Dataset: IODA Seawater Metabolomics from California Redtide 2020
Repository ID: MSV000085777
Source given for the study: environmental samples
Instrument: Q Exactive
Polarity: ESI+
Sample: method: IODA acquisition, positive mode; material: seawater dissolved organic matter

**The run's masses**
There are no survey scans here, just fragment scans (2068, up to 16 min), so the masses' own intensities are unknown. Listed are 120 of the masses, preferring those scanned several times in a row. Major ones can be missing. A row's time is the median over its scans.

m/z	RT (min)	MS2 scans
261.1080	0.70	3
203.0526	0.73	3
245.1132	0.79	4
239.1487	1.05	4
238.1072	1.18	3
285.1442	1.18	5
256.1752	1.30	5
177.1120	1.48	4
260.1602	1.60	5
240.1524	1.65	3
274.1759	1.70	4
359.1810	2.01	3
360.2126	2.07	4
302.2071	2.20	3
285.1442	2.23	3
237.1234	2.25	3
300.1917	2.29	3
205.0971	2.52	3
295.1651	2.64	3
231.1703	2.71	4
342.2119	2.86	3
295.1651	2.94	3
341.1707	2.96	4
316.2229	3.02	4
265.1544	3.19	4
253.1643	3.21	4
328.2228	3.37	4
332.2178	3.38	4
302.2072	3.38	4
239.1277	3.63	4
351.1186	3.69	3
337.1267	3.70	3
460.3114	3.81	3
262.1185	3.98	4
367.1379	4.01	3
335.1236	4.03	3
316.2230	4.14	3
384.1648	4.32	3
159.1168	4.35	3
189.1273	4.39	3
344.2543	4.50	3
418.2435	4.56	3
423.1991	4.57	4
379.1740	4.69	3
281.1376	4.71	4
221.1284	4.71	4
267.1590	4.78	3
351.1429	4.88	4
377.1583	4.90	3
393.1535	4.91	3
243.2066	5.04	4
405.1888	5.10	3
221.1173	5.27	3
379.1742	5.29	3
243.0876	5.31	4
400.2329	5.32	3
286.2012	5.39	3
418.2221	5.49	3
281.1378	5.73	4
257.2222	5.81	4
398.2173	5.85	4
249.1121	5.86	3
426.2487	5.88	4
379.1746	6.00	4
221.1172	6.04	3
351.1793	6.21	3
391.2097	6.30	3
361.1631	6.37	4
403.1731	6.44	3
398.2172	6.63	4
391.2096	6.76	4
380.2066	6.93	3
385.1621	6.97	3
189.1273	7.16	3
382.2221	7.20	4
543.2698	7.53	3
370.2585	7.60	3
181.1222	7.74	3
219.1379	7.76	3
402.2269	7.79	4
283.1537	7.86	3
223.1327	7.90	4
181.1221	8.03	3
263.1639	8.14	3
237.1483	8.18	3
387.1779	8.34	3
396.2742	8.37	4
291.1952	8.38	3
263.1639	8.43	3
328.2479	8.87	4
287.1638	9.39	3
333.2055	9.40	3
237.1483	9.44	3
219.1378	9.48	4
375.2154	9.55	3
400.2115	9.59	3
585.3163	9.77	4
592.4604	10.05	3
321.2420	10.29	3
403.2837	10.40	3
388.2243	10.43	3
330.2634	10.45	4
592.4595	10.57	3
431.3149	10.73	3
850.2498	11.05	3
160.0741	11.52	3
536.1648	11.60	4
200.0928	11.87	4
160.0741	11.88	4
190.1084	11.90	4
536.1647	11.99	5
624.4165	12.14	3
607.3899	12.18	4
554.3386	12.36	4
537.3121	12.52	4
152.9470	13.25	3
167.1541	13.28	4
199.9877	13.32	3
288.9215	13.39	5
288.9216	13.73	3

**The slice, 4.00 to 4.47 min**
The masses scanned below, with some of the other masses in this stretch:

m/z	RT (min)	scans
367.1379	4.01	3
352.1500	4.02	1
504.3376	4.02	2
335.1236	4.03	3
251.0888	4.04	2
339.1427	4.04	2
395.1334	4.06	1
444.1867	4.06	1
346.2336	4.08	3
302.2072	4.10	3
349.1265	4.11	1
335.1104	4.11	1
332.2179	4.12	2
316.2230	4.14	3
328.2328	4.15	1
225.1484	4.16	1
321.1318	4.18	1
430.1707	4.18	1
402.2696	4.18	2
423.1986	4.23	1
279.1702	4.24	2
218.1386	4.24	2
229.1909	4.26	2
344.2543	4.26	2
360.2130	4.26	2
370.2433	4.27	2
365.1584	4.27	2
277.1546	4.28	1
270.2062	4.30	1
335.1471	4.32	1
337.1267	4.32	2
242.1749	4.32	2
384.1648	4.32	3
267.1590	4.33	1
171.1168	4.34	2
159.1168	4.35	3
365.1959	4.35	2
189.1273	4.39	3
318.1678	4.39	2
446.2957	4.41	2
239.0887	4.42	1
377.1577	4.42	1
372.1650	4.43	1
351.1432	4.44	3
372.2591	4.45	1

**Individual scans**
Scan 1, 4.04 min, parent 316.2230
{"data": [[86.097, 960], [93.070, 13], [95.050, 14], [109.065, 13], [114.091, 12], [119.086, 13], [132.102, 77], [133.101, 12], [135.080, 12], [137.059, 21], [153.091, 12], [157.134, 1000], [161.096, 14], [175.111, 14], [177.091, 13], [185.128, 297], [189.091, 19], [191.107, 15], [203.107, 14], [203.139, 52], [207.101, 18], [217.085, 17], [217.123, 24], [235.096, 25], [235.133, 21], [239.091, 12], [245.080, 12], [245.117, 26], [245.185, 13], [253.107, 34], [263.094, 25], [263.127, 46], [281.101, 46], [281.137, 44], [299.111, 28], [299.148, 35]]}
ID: C15H30N3O4+; most likely C15H29N3O4 as [M+H]+. No structure assigned.
Structure candidates for C15H29N3O4 [M+H]+, most likely first:
Leu-Ala-Leu, CC(C)CC(N)C(=O)NC(C)C(=O)NC(CC(C)C)C(=O)O (13%)
not listed (87%)
Peaks:
86.097 C5H12N+
132.102 C6H14NO2+
157.134 C8H17N2O+
185.128 C9H17N2O2+
203.139 C9H19N2O3+

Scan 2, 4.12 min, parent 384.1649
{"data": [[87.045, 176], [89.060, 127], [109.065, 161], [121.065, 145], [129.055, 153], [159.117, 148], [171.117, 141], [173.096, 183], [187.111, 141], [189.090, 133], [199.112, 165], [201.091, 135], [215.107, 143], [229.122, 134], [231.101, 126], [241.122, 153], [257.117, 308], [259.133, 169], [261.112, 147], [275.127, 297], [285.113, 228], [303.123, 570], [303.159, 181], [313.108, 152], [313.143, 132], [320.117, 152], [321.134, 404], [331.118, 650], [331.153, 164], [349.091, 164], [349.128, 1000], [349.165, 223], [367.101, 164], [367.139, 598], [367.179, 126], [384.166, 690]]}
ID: C18H26NO8+; most likely C18H22O8 as [M+NH4]+. No structure assigned.
Peaks:
87.045 C4H7O2+
89.060 C4H9O2+
109.065 C7H9O+
121.065 C8H9O+
129.055 C6H9O3+
159.117 C12H15+
171.117 C13H15+
173.096 C12H13O+
187.111 C13H15O+
189.090 C12H13O2+
199.112 C14H15O+
201.091 C13H13O2+
215.107 C14H15O2+
231.101 C14H15O3+
241.122 C16H17O2+
257.117 C16H17O3+
259.133 C16H19O3+
261.112 C15H17O4+
275.127 C16H19O4+
285.113 C17H17O4+
303.123 C17H19O5+
313.108 C18H17O5+
321.134 C17H21O6+
331.118 C18H19O6+
349.128 C18H21O7+
367.139 C18H23O8+
384.166 precursor

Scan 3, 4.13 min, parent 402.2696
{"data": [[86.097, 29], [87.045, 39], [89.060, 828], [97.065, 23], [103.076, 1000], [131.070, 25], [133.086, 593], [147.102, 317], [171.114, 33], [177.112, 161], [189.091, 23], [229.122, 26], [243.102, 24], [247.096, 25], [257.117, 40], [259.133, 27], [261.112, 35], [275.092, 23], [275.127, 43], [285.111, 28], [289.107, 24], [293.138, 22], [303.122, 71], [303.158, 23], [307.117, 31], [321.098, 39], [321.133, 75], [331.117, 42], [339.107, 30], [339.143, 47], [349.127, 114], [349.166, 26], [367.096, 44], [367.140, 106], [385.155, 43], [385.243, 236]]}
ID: Tentatively COCCOCCOCCOCCOCCOCCOCCOCCO or a related isomer (C17H36O9, [M+NH4]+).
Structure candidates for C17H36O9 [M+NH4]+, most likely first:
COCCOCCOCCOCCOCCOCCOCCOCCO (35%)
not listed (65%)
Peaks:
89.060 C4H9O2+
103.076 C5H11O2+
147.102 C7H15O3+
177.112 C8H17O4+
385.243 C17H37O9+

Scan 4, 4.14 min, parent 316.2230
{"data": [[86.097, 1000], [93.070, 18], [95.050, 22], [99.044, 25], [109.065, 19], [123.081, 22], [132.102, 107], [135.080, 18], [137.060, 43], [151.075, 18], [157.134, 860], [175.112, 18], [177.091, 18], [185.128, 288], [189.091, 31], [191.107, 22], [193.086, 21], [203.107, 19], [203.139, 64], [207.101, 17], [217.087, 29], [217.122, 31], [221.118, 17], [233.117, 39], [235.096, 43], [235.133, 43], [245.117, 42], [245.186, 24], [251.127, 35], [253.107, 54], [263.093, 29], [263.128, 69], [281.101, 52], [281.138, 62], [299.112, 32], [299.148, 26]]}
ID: C15H30N3O4+; most likely C15H29N3O4 as [M+H]+. No structure assigned.
Structure candidates for C15H29N3O4 [M+H]+, most likely first:
Leu-Ala-Leu, CC(C)CC(N)C(=O)NC(C)C(=O)NC(CC(C)C)C(=O)O (13%)
not listed (87%)
Peaks:
86.097 C5H12N+
132.102 C6H14NO2+
137.060 C8H9O2+
157.134 C8H17N2O+
185.128 C9H17N2O2+
203.139 C9H19N2O3+

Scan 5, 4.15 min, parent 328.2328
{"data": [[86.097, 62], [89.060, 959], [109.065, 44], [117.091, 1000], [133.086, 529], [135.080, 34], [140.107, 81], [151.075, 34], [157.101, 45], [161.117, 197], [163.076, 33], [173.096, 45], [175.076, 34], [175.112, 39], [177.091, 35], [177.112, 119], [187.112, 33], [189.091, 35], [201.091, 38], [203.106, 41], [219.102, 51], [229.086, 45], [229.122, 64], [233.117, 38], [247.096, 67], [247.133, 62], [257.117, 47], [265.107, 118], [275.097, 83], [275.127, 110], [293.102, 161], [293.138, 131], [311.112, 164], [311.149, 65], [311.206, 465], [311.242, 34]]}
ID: Tentatively CCOCCOCCOCCOCCOCCOCCO (C14H30O7, [M+NH4]+). Likely class: Organooxygen compounds.
Structure candidates for C14H30O7 [M+NH4]+, most likely first:
CCOCCOCCOCCOCCOCCOCCO (69%)
not listed (31%)
Peaks:
89.060 C4H9O2+
109.065 C7H9O+
117.091 C6H13O2+
157.101 C12H13+
161.117 C8H17O3+
173.096 C12H13O+
177.112 C8H17O4+
311.206 C14H31O7+

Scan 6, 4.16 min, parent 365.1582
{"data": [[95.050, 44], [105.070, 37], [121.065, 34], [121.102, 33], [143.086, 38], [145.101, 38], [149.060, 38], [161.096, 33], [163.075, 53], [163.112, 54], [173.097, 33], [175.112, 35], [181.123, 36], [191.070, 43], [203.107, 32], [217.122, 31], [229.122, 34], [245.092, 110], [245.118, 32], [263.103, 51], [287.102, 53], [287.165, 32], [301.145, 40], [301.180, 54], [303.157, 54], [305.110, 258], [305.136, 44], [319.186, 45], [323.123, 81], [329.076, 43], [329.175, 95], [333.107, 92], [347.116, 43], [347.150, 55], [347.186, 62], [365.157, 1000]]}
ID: Losses from the precursor: H2O to 347.150, C6H10O5 to 203.107. By mass alone: 163.112 C11H15O+, 143.086 C11H11+, 121.065 C8H9O+, 105.070 C8H9+, 95.050 C6H7O+. No formula scored well. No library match.

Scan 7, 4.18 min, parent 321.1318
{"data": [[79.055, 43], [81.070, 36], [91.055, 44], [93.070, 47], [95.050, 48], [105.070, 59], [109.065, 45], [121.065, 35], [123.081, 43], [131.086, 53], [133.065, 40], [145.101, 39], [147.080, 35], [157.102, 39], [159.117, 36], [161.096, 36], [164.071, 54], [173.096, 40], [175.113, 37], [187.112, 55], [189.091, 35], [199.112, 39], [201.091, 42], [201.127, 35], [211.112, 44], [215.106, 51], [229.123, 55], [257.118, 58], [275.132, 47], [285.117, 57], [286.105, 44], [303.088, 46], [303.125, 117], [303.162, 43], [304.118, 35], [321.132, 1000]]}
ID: Ion formula probably C17H21O6+. Another ion of the same compound would help confirm this.
Peaks:
79.055 C6H7+
81.070 C6H9+
91.055 C7H7+
93.070 C7H9+
95.050 C6H7O+
105.070 C8H9+
109.065 C7H9O+
121.065 C8H9O+
123.081 C8H11O+
133.065 C9H9O+
147.080 C10H11O+
157.102 C12H13+
159.117 C12H15+
161.096 C11H13O+
173.096 C12H13O+
175.113 C12H15O+
187.112 C13H15O+
189.091 C12H13O2+
199.112 C14H15O+
201.091 C13H13O2+
201.127 C14H17O+
211.112 C15H15O+
215.106 C14H15O2+
229.123 C15H17O2+
257.118 C16H17O3+
321.132 precursor

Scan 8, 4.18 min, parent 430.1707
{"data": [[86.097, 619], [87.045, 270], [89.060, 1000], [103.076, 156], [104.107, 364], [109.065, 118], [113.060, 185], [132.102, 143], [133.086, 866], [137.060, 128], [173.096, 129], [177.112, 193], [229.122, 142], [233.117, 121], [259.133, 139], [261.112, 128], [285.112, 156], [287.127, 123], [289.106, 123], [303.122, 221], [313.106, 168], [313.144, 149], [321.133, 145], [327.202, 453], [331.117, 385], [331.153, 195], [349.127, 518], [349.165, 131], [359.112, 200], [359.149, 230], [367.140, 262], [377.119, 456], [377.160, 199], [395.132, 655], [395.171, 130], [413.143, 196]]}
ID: The ion is C19H28NO10+.
Peaks:
87.045 C4H7O2+
89.060 C4H9O2+
103.076 C5H11O2+
109.065 C7H9O+
113.060 C6H9O2+
137.060 C8H9O2+
173.096 C12H13O+
177.112 C8H17O4+
229.122 C15H17O2+
233.117 C14H17O3+
259.133 C16H19O3+
261.112 C15H17O4+
285.112 C17H17O4+
287.127 C17H19O4+
303.122 C17H19O5+
321.133 C17H21O6+
331.117 C18H19O6+
349.127 C18H21O7+
359.112 C19H19O7+
367.140 C18H23O8+
413.143 C19H25O10+

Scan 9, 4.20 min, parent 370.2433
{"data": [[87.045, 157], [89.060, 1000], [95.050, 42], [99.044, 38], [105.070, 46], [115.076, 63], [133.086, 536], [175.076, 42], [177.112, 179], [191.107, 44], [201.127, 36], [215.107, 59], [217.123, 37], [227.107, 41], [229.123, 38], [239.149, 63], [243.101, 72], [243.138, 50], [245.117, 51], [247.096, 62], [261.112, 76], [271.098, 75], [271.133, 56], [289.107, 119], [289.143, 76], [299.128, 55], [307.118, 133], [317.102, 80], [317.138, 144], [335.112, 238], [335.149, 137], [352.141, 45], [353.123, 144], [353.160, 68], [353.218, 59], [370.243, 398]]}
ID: C16H36NO8+; most likely C16H32O8 as [M+NH4]+. No structure assigned. A better scan would help confirm this.
Peaks:
87.045 C4H7O2+
89.060 C4H9O2+
95.050 C6H7O+
105.070 C8H9+
115.076 C6H11O2+
175.076 C11H11O2+
177.112 C8H17O4+
191.107 C12H15O2+
239.149 C10H23O6+
353.218 C16H33O8+
370.243 precursor

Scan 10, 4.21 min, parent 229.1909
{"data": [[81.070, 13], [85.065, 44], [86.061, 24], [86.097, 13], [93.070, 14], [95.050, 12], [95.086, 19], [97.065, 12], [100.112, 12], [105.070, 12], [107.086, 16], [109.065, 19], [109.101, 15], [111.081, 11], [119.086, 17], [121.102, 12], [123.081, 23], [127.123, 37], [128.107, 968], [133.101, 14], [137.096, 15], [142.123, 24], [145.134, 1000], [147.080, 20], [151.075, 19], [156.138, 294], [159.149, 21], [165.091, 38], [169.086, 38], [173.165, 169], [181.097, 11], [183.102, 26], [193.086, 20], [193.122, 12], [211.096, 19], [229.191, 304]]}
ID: C12H25N2O2+; most likely C12H24N2O2 as [M+H]+. No structure assigned.
Peaks:
85.065 C5H9O+
128.107 C7H14NO+
145.134 C7H17N2O+
156.138 C9H18NO+
173.165 C9H21N2O+
229.191 precursor

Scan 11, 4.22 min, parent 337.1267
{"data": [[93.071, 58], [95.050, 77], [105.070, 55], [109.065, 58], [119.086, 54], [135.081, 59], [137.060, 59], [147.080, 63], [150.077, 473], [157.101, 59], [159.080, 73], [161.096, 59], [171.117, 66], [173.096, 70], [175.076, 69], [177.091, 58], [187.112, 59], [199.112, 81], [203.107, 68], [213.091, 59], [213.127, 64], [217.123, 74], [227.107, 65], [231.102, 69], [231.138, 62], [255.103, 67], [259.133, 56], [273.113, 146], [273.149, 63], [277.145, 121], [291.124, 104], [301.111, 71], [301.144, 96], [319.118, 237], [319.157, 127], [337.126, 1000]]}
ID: Losses from the precursor: C6H10O5 to 175.076, C6H8O6 to 161.096. By mass alone: 171.117 C13H15+, 157.101 C12H13+, 150.077 C6H8N5+, 137.060 C8H9O2+, 119.086 C9H11+, 109.065 C7H9O+, 105.070 C8H9+, 95.050 C6H7O+. No formula scored well. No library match.

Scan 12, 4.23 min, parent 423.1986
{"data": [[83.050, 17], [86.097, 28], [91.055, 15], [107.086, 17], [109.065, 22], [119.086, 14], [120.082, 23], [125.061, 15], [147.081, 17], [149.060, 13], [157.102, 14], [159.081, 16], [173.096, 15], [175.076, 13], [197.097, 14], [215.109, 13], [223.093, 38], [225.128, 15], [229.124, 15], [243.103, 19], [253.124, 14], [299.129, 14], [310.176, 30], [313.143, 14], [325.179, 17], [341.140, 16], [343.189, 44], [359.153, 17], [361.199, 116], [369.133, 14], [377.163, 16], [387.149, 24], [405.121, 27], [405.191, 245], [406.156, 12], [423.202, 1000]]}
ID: Appears at about the same time as scan 3, and the two masses fit one molecule, C17H36O9, as [M+NH4]+ there and [M+K]+ here. Going by this scan only: By mass alone: 119.086 C9H11+, 109.065 C7H9O+. Formula candidates: C21H26F3N4O2+, score 0.14. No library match.

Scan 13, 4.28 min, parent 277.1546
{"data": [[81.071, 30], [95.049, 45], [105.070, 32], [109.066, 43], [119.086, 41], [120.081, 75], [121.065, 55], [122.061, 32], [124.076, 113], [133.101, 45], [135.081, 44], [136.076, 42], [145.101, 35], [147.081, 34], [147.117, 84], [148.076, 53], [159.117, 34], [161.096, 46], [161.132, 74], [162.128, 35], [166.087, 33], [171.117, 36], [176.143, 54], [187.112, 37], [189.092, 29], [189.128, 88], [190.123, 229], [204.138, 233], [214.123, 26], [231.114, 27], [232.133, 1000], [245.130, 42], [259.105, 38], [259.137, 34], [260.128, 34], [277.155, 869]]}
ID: C15H21N2O3+; most likely C15H20N2O3 as [M+H]+. No structure assigned.
Peaks:
95.049 C6H7O+
109.066 C7H9O+
119.086 C9H11+
120.081 C8H10N+
121.065 C8H9O+
124.076 C7H10NO+
136.076 C8H10NO+
147.117 C11H15+
148.076 C9H10NO+
161.096 C11H13O+
161.132 C12H17+
176.143 C12H18N+
189.128 C13H17O+
190.123 C12H16NO+
204.138 C13H18NO+
232.133 C14H18NO2+
277.155 precursor

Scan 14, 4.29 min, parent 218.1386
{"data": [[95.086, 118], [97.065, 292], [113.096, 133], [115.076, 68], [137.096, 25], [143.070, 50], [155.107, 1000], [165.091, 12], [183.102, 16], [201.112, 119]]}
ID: The ion is C10H20NO4+.
Peaks:
95.086 C7H11+
97.065 C6H9O+
113.096 C7H13O+
115.076 C6H11O2+
143.070 C7H11O3+
155.107 C9H15O2+
201.112 C10H17O4+

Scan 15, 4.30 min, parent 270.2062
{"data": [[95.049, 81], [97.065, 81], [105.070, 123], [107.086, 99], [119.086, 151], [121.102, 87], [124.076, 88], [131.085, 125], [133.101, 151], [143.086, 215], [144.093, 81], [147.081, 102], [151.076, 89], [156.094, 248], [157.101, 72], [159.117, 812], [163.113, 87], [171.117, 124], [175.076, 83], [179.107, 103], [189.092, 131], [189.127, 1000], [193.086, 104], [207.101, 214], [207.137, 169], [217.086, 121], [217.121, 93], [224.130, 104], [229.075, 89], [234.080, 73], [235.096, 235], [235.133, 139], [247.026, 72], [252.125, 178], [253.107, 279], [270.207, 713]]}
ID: Ion formula probably C15H28NO3+.
Peaks:
95.049 C6H7O+
97.065 C6H9O+
105.070 C8H9+
107.086 C8H11+
119.086 C9H11+
143.086 C11H11+
147.081 C10H11O+
156.094 C12H12+•
157.101 C12H13+
159.117 C12H15+
171.117 C13H15+
189.127 C13H17O+
207.137 C13H19O2+
270.207 precursor

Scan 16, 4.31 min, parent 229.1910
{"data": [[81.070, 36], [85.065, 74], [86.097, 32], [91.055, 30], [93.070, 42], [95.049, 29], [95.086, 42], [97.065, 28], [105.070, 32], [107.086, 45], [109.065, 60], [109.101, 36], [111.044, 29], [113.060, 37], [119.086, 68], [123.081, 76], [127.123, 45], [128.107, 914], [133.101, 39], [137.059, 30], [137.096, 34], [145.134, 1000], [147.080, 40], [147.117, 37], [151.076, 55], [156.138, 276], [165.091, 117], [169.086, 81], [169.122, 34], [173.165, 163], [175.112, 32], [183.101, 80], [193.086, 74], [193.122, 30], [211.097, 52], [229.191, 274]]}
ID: C12H25N2O2+; most likely C12H24N2O2 as [M+H]+. No structure assigned.
Peaks:
85.065 C5H9O+
93.070 C7H9+
95.086 C7H11+
107.086 C8H11+
109.065 C7H9O+
119.086 C9H11+
123.081 C8H11O+
127.123 C7H15N2+
128.107 C7H14NO+
145.134 C7H17N2O+
156.138 C9H18NO+
173.165 C9H21N2O+
229.191 precursor

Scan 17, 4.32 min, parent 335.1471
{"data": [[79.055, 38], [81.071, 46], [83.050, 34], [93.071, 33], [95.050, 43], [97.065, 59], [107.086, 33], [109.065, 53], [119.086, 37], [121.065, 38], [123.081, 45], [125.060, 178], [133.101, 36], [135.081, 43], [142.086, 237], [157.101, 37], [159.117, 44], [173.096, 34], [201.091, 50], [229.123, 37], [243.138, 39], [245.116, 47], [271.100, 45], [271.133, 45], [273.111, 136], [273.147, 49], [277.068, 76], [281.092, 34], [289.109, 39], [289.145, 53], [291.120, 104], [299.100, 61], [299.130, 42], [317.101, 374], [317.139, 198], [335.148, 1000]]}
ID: Ion formula probably C16H24NaO6+. Another ion of the same compound would help confirm this.
Peaks:
79.055 C6H7+
81.071 C6H9+
83.050 C5H7O+
93.071 C7H9+
95.050 C6H7O+
97.065 C6H9O+
107.086 C8H11+
109.065 C7H9O+
119.086 C9H11+
121.065 C8H9O+
123.081 C8H11O+
125.060 C7H9O2+
157.101 C12H13+
159.117 C12H15+
173.096 C12H13O+
201.091 C13H13O2+
229.123 C15H17O2+
243.138 C16H19O2+
245.116 C13H18NaO3+
273.111 C14H18NaO4+
273.147 C15H22NaO3+
277.068 C12H14NaO6+
291.120 C14H20NaO5+
335.148 precursor

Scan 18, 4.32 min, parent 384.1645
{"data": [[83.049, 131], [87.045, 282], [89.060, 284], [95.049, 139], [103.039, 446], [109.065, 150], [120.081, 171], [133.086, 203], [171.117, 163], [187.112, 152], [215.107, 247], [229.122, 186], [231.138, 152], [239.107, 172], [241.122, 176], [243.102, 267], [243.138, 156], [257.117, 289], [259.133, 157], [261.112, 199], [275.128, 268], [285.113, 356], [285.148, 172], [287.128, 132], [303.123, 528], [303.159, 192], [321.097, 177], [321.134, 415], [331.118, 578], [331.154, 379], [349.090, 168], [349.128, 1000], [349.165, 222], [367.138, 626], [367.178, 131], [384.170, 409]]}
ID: C18H26NO8+; most likely C18H22O8 as [M+NH4]+. No structure assigned.
Peaks:
83.049 C5H7O+
87.045 C4H7O2+
89.060 C4H9O2+
95.049 C6H7O+
103.039 C4H7O3+
109.065 C7H9O+
171.117 C13H15+
187.112 C13H15O+
215.107 C14H15O2+
229.122 C15H17O2+
231.138 C15H19O2+
239.107 C16H15O2+
241.122 C16H17O2+
243.102 C15H15O3+
243.138 C16H19O2+
257.117 C16H17O3+
259.133 C16H19O3+
261.112 C15H17O4+
275.128 C16H19O4+
285.113 C17H17O4+
287.128 C17H19O4+
303.123 C17H19O5+
321.097 C16H17O7+
321.134 C17H21O6+
331.118 C18H19O6+
349.128 C18H21O7+
367.138 C18H23O8+
384.170 precursor

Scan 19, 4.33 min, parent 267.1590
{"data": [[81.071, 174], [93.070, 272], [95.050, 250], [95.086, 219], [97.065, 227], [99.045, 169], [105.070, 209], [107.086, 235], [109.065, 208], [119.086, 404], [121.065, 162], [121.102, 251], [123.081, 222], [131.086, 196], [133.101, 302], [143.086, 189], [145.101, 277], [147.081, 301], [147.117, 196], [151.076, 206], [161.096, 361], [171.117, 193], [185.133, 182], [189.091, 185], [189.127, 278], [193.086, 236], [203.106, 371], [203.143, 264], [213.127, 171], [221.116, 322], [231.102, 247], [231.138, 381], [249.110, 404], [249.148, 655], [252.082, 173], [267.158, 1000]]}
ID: C15H23O4+; most likely C15H22O4 as [M+H]+. No structure assigned.
Structure candidates, most likely first:
CC1=COC2OC3(C)CCC4C(C)CCC1C24OO3 as [M+H]+ (31%)
Deoxyartemisinin, CC1CCC2C(C)C(=O)OC3OC4(C)CCC1C32O4 as [M+H]+ (5%)
Dihydroartemisinin, CC1CCC2C(C)C(O)OC3OC4(C)CCC1C32OO4 as [M+H-H2O]+ (5%)
CC1CC2(O)OOC(C)(C)C2=CC23OC2(C)CCC13 as [M+H]+ (4%)
CCC12CCC3C(C)CCC4CC(=O)OC(O1)C43O2 as [M+H]+ (4%)
not listed (51%)
Peaks:
81.071 C6H9+
93.070 C7H9+
95.050 C6H7O+
95.086 C7H11+
97.065 C6H9O+
99.045 C5H7O2+
105.070 C8H9+
107.086 C8H11+
109.065 C7H9O+
119.086 C9H11+
121.065 C8H9O+
123.081 C8H11O+
143.086 C11H11+
147.081 C10H11O+
147.117 C11H15+
151.076 C9H11O2+
161.096 C11H13O+
171.117 C13H15+
185.133 C14H17+
189.091 C12H13O2+
189.127 C13H17O+
193.086 C11H13O3+
203.106 C13H15O2+
203.143 C14H19O+
213.127 C15H17O+
231.138 C15H19O2+
249.148 C15H21O3+
267.158 precursor

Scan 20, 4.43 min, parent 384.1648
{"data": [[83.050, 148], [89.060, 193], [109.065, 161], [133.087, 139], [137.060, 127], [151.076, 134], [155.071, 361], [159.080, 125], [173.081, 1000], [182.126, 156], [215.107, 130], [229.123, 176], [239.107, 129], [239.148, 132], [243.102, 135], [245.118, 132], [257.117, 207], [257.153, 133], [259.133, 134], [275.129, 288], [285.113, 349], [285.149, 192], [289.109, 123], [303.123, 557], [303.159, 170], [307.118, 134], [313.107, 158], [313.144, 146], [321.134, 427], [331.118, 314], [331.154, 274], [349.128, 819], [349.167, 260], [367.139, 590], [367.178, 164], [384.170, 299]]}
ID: C18H26NO8+; most likely C18H22O8 as [M+NH4]+. No structure assigned.
Peaks:
83.050 C5H7O+
89.060 C4H9O2+
109.065 C7H9O+
137.060 C8H9O2+
151.076 C9H11O2+
155.071 C8H11O3+
159.080 C11H11O+
173.081 C8H13O4+
215.107 C14H15O2+
229.123 C15H17O2+
239.107 C16H15O2+
243.102 C15H15O3+
245.118 C15H17O3+
257.117 C16H17O3+
257.153 C17H21O2+
259.133 C16H19O3+
275.129 C16H19O4+
285.113 C17H17O4+
303.123 C17H19O5+
307.118 C16H19O6+
313.107 C18H17O5+
321.134 C17H21O6+
331.118 C18H19O6+
349.128 C18H21O7+
367.139 C18H23O8+
384.170 precursor

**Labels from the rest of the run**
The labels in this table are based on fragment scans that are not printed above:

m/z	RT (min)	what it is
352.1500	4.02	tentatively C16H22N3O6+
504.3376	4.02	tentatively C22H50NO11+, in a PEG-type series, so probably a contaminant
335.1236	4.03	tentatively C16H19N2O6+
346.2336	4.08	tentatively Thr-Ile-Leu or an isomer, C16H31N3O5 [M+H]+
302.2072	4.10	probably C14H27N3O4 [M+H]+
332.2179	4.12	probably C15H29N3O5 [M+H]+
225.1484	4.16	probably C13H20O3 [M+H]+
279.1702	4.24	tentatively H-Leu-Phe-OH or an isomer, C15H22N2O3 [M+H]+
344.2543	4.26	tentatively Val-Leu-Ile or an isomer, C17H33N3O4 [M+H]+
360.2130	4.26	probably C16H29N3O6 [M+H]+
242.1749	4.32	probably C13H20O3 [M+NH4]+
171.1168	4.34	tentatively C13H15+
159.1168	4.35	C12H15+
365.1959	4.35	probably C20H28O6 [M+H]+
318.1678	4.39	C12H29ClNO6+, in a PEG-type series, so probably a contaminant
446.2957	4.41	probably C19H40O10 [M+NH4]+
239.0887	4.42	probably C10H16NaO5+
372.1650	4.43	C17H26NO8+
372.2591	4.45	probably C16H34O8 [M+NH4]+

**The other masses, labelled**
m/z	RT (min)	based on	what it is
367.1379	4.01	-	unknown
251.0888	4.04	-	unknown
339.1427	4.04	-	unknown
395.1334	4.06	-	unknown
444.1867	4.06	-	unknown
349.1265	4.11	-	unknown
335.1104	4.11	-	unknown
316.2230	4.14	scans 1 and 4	probably C15H29N3O4 [M+H]+
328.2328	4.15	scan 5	tentatively CCOCCOCCOCCOCCOCCOCCO, C14H30O7 [M+NH4]+, usually a lab contaminant
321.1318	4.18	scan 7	tentatively C17H21O6+
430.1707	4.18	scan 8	C19H28NO10+
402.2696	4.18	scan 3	tentatively COCCOCCOCCOCCOCCOCCOCCOCCO or an isomer, C17H36O9 [M+NH4]+, usually a lab contaminant
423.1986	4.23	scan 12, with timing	probably [M+K]+ of the molecule that gives 402.2696 (tentatively COCCOCCOCCOCCOCCOCCOCCOCCO or an isomer), usually a lab contaminant
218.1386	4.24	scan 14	C10H20NO4+
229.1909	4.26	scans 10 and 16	probably C12H24N2O2 [M+H]+
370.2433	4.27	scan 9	probably C16H32O8 [M+NH4]+
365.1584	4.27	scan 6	unknown
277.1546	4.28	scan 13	probably C15H20N2O3 [M+H]+
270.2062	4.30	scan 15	tentatively C15H28NO3+
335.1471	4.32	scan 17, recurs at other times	tentatively C16H24NaO6+ (perhaps background, or a peak's tail)
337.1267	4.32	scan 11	unknown
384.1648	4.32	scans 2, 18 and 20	probably C18H22O8 [M+NH4]+
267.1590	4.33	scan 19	probably C15H22O4 [M+H]+
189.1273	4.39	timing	probably [M+H-2H2O]+ of the molecule that gives 242.1749 (C13H20O3)
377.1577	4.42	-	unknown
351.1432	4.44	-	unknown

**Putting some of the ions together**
- At 4.18 min, 2 masses probably come from one molecule, tentatively COCCOCCOCCOCCOCCOCCOCCOCCO or an isomer (C17H36O9), usually a lab contaminant: 402.2696 [M+NH4]+ and 423.1986 [M+K]+.
- At 4.32 min, 2 masses probably come from one molecule, C13H20O3: 242.1749 [M+NH4]+ and 189.1273 [M+H-2H2O]+.